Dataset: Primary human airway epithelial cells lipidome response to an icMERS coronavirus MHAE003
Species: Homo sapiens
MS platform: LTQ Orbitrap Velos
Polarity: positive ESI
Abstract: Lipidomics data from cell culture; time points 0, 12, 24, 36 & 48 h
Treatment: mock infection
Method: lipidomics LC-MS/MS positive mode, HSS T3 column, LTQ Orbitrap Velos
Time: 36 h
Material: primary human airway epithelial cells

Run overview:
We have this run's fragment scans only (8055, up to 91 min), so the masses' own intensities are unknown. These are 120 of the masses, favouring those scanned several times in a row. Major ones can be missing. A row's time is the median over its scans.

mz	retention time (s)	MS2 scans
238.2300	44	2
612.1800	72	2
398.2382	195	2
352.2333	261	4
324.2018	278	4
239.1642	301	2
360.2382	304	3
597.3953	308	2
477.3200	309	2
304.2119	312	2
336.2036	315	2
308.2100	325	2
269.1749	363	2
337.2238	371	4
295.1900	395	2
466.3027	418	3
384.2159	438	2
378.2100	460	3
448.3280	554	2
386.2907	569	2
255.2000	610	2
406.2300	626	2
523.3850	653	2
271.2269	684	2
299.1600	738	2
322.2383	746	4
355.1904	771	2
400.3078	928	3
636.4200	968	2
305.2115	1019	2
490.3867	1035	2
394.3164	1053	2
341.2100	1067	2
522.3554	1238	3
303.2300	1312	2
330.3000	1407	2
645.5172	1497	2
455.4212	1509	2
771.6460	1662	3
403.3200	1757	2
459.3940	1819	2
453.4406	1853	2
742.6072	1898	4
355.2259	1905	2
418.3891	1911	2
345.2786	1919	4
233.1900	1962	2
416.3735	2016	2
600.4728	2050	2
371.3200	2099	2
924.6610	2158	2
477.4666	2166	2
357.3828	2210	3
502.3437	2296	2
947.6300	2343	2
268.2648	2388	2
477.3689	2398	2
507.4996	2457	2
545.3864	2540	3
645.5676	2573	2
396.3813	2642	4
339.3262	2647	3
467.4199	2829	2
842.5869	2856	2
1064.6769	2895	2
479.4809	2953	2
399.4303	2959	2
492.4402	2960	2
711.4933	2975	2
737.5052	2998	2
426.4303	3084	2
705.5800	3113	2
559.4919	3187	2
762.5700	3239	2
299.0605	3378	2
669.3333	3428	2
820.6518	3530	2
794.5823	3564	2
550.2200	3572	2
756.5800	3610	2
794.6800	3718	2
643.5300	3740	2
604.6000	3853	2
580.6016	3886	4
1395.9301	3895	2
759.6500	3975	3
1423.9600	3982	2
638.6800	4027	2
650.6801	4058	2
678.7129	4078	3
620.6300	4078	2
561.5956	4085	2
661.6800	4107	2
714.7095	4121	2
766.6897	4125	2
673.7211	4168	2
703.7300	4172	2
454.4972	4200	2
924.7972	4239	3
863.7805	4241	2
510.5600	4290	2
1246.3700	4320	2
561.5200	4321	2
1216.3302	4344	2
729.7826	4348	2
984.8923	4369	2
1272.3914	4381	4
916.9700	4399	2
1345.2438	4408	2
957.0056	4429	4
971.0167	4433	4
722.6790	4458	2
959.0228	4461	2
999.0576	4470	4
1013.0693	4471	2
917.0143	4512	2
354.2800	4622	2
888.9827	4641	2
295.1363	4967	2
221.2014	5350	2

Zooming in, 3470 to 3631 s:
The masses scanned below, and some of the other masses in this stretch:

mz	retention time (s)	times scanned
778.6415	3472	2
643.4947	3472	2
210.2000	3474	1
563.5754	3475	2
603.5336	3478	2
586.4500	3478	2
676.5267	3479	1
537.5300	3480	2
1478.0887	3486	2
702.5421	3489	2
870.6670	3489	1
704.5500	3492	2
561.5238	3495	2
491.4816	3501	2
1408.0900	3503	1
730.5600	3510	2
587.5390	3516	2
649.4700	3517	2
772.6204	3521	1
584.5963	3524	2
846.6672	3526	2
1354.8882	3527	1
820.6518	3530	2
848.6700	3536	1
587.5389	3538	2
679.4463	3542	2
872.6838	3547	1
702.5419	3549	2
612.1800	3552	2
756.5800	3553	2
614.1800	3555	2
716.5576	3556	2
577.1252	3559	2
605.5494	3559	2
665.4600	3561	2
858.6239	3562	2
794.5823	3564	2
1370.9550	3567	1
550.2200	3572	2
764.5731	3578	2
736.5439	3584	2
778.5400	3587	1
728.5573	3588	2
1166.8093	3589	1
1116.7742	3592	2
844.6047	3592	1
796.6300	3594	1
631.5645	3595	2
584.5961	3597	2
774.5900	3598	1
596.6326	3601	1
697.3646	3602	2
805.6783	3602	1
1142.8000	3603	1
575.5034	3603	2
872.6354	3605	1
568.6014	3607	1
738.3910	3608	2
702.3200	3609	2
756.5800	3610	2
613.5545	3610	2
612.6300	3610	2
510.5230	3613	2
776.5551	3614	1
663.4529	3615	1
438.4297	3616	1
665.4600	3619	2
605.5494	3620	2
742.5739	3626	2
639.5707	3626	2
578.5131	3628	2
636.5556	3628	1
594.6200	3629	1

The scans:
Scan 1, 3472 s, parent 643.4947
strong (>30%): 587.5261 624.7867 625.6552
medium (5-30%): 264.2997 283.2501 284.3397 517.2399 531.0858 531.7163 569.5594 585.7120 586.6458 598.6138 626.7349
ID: Best ion formula, uncertain: C40H67O6+. A better scan would help confirm this.

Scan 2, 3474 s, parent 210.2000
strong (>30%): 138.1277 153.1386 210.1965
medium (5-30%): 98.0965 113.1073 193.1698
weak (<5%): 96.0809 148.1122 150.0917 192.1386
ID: Not annotated.

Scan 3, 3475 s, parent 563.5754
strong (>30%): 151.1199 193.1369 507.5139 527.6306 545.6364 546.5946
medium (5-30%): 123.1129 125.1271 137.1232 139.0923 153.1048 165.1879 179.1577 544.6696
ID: The ion is C38H75O2+. A better scan would help confirm this.

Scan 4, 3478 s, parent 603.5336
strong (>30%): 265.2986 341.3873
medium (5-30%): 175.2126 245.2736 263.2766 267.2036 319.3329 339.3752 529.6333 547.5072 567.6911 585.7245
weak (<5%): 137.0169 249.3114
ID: The ion is C39H71O4+. A better scan would help confirm this. Some main peaks are unassigned, so the spectrum may be mixed.

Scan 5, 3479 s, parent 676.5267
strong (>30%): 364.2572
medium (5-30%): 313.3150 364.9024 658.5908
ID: The ion is C37H75NO7P+. A better scan would help confirm this.

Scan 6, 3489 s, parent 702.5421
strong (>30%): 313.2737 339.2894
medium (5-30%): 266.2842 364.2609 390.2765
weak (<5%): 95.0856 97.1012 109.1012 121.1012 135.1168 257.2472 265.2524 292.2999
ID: The ion is C39H77NO7P+. Likely class: Glycerophospholipids.
Peak assignments: 95.0856 C7H11+; 266.2842 C18H36N+; 313.2737 C19H37O3+; 339.2894 C21H39O3+; 390.2765 C20H41NO4P+

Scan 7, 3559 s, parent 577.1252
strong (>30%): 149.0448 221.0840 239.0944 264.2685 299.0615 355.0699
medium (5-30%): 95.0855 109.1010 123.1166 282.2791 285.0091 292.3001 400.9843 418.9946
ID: Low-mass fragments fit 123.1166 C9H15+, 109.1010 C8H13+, 95.0855 C7H11+.

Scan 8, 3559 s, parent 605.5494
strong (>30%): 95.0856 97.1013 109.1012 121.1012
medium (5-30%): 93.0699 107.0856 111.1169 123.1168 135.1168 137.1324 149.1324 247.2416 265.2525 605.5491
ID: C39H73O4+; most likely C39H74O5 as [M+H-H2O]+. No structure assigned. Likely class: Glycerolipids.
Peak assignments: 93.0699 C7H9+; 95.0856 C7H11+; 97.1013 C7H13+; 107.0856 C8H11+; 109.1012 C8H13+; 111.1169 C8H15+; 121.1012 C9H13+; 123.1168 C9H15+; 135.1168 C10H15+; 137.1324 C10H17+; 149.1324 C11H17+; 247.2416 C18H31+; 265.2525 C18H33O+; 605.5491 C39H73O4+ precursor

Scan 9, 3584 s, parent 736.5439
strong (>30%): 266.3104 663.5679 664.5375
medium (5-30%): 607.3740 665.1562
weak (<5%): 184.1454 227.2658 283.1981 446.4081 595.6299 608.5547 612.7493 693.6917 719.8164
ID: Best ion formula, uncertain: C51H71NNaO+. A better scan would help confirm this.

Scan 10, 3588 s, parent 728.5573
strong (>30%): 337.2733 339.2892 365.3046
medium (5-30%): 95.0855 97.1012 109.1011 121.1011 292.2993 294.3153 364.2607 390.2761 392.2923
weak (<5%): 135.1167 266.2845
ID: C41H79NO7P+; most likely C41H78NO7P as [M+H]+. No structure assigned. Likely class: Glycerophospholipids.
Peak assignments: 95.0855 C7H11+; 97.1012 C7H13+; 109.1011 C8H13+; 121.1011 C9H13+; 135.1167 C10H15+; 266.2845 C18H36N+; 292.2993 C20H38N+; 294.3153 C20H40N+; 337.2733 C21H37O3+; 339.2892 C21H39O3+; 365.3046 C23H41O3+; 390.2761 C20H41NO4P+

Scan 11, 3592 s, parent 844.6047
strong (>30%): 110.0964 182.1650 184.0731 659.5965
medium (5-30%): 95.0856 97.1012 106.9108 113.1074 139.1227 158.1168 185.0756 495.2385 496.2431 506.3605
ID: PS 40:2, C46H86NO10P, [M+H]+; phosphatidylserine by its class-specific fragments. Sum composition; the individual chains are not resolved.
Peak assignments: 95.0856 C7H11+; 97.1012 C7H13+; 110.0964 C7H12N+; 158.1168 C8H16NO2+; 495.2385 C22H40O10P+; 506.3605 C26H53NO6P+; 659.5965 C43H79O4+

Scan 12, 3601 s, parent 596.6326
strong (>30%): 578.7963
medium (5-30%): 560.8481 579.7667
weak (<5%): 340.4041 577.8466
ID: Best ion formula, uncertain: C39H82NO2+. A better scan would help confirm this.

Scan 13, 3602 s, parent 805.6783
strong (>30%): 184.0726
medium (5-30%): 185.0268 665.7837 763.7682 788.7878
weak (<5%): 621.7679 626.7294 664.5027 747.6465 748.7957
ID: Best ion formula, uncertain: C45H94N2O7P+.
Peak assignments: 184.0726 C5H15NO4P+

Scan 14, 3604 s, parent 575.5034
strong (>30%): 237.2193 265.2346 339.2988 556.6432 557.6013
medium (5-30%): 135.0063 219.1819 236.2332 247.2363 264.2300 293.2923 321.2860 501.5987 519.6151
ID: Best ion formula, uncertain: C37H67O4+. Some main peaks are unassigned, so the spectrum may be mixed.

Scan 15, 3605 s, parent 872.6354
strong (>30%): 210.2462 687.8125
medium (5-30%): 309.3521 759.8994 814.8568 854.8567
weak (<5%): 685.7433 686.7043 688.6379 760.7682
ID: Best ion formula, uncertain: C48H91NO10P+. A better scan would help confirm this. Some main peaks are unassigned, so the spectrum may be mixed.

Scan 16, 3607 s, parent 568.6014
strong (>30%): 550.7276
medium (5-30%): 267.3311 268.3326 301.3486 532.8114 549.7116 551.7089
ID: The ion is C37H78NO2+. A better scan would help confirm this.

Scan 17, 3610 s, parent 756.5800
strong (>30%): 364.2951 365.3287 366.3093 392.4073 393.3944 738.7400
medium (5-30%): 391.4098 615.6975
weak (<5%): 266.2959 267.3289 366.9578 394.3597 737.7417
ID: Best ion formula, uncertain: C43H81NO7P+. What was isolated is the M+2 isotope of that ion.

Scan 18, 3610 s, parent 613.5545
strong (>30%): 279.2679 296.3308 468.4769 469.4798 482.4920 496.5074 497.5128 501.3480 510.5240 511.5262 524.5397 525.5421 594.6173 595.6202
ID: Unassigned.

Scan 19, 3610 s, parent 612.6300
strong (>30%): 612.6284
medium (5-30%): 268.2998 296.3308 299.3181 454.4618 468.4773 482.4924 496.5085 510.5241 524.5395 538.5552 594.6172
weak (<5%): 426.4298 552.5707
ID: Precursor loses H2O to 594.6172. Formula candidates: C39H82NO3+, score 0.87. The first would be C39H81NO3 as [M+H]+. Assuming C39H82NO3+: peaks explained: 594.6172 C39H80NO2+, 552.5707 C36H74NO2+, 538.5552 C35H72NO2+, 524.5395 C34H70NO2+, 510.5241 C33H68NO2+, 496.5085 C32H66NO2+, 482.4924 C31H64NO2+, 468.4773 C30H62NO2+, 454.4618 C29H60NO2+, 426.4298 C27H56NO2+, 296.3308 C20H42N+, 268.2998 C18H38N+.

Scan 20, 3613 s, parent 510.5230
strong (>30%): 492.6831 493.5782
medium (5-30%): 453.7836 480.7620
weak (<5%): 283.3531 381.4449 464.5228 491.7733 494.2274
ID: The ion is C33H68NO2+. A better scan would help confirm this. Some main peaks are unassigned, so the spectrum may be mixed.

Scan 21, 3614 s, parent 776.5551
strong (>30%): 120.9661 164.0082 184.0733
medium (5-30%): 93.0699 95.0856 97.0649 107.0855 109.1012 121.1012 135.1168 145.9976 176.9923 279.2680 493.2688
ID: Best ion formula, uncertain: C43H80NNaO7P+.
Peak assignments: 93.0699 C7H9+; 95.0856 C7H11+; 97.0649 C6H9O+; 107.0855 C8H11+; 109.1012 C8H13+; 121.1012 C9H13+; 135.1168 C10H15+; 145.9976 C2H6NNaO3P+; 164.0082 C2H8NNaO4P+; 176.9923 C3H7NaO5P+; 279.2680 C19H35O+; 493.2688 C25H43NaO6P+

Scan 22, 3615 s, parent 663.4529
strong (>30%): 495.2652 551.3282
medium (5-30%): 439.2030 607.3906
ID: [M+H]+ of C42H63O4P, probably Tris(2,4-di-tert-butylphenyl)phosphate, CC(C)(C)c1ccc(OP(=O)(Oc2ccc(C(C)(C)C)cc2C(C)(C)C)Oc2ccc(C(C)(C)C)cc2C(C)(C)C)c(C(C)(C)C)c1. Likely class: Organic phosphoric acids and derivatives.
Ranked candidates for C42H63O4P [M+H]+: Tris(2,4-di-tert-butylphenyl)phosphate, CC(C)(C)c1ccc(OP(=O)(Oc2ccc(C(C)(C)C)cc2C(C)(C)C)Oc2ccc(C(C)(C)C)cc2C(C)(C)C)c(C(C)(C)C)c1 (80%); tris(3,5-ditert-butylphenyl) phosphate, CC(C)(C)c1cc(OP(=O)(Oc2cc(C(C)(C)C)cc(C(C)(C)C)c2)Oc2cc(C(C)(C)C)cc(C(C)(C)C)c2)cc(C(C)(C)C)c1 (4%); other (16%)
Peak assignments: 439.2030 C26H32O4P+; 495.2652 C30H40O4P+; 551.3282 C34H48O4P+; 607.3906 C38H56O4P+ (loss of C4H8)

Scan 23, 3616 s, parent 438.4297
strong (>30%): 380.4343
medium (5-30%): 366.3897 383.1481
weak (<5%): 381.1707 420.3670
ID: The ion is C28H56NO2+. A better scan would help confirm this.

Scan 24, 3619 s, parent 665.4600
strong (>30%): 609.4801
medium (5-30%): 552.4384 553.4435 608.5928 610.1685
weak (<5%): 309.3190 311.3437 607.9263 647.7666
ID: Best ion formula, uncertain: C42H64O4P+. What was isolated is the M+2 isotope of that ion.

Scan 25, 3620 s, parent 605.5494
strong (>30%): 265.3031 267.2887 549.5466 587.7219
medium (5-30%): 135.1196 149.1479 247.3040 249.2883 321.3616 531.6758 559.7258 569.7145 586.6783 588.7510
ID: Best ion formula, uncertain: C39H73O4+.

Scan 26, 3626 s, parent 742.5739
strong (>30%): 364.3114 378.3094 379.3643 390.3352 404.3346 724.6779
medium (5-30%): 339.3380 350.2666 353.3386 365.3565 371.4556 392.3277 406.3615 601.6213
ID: Best ion formula, uncertain: C42H81NO7P+.

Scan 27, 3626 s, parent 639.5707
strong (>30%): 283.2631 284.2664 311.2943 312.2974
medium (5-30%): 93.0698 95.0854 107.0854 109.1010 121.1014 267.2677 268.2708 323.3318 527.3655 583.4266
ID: Likely inorganic or metal-containing ion. A better scan would help confirm this.

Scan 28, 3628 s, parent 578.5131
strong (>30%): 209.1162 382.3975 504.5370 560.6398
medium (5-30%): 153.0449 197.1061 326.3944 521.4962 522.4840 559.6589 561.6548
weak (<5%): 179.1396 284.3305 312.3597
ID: The ion is C36H68NO4+. A better scan would help confirm this.

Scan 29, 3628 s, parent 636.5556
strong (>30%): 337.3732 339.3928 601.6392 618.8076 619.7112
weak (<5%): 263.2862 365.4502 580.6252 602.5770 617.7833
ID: The ion is C39H74NO5+. A better scan would help confirm this. Some main peaks are unassigned, so the spectrum may be mixed.

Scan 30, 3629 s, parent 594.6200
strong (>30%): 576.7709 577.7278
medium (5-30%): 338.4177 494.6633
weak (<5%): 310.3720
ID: Likely inorganic or metal-containing ion.

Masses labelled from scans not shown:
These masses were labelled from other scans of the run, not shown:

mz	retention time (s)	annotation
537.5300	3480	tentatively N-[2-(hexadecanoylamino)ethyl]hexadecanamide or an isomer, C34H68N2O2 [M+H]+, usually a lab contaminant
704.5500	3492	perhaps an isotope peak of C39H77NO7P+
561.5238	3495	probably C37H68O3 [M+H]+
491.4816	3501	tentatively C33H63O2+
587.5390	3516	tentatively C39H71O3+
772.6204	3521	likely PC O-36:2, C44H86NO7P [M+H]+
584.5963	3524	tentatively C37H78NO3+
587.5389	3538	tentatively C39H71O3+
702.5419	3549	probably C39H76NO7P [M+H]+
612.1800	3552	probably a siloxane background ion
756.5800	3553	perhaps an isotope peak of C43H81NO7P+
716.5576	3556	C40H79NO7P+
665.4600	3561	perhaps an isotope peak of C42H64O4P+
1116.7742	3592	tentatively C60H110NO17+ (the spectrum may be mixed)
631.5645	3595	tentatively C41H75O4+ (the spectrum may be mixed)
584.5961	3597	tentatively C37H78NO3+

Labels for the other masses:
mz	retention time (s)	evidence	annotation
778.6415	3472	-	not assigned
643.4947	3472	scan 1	tentatively C40H67O6+
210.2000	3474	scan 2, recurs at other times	not assigned (perhaps background, or a peak's tail)
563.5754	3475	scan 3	probably C38H75O2+
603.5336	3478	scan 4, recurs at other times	probably C39H71O4+ (the spectrum may be mixed) (perhaps background, or a peak's tail)
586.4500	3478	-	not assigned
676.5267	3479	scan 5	probably C37H75NO7P+
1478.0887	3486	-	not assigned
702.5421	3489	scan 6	C39H77NO7P+
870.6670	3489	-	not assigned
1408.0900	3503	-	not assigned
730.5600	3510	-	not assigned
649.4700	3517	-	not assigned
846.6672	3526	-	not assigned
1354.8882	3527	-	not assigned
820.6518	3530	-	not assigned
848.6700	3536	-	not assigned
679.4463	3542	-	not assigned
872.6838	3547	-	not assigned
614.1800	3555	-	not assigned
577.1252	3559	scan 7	not assigned
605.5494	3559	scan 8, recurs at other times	probably C39H74O5 [M+H-H2O]+ (perhaps background, or a peak's tail)
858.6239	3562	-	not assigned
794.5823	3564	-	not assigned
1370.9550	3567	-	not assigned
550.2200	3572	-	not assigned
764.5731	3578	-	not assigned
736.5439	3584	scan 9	tentatively C51H71NNaO+
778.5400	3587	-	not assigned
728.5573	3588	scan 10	probably C41H78NO7P [M+H]+
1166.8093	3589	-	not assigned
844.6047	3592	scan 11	PS 40:2, C46H86NO10P [M+H]+
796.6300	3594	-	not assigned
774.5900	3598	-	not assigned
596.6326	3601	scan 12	tentatively C39H82NO2+
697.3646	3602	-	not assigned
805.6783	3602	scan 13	tentatively C45H94N2O7P+
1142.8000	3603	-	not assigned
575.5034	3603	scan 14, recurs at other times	tentatively C37H67O4+ (the spectrum may be mixed) (perhaps background, or a peak's tail)
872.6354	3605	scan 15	tentatively C48H91NO10P+ (the spectrum may be mixed)
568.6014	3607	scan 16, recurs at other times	probably C37H78NO2+ (perhaps background, or a peak's tail)
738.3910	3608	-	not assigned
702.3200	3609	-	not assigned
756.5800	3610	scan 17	perhaps an isotope peak of C43H81NO7P+
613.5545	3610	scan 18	not assigned
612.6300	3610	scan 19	not assigned
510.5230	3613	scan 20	probably C33H68NO2+ (the spectrum may be mixed)
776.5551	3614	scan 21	tentatively C43H80NNaO7P+
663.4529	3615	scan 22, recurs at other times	likely Tris(2,4-di-tert-butylphenyl)phosphate, C42H63O4P [M+H]+, usually a lab contaminant (perhaps background, or a peak's tail)
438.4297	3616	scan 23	probably C28H56NO2+
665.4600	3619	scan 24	perhaps an isotope peak of C42H64O4P+
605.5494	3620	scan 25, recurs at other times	tentatively C39H73O4+ (perhaps background, or a peak's tail)
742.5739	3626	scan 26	tentatively C42H81NO7P+
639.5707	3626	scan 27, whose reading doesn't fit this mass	not assigned
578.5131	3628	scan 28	probably C36H68NO4+
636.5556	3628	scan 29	probably C39H74NO5+ (the spectrum may be mixed)
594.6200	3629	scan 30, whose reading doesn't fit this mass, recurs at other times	not assigned (perhaps background, or a peak's tail)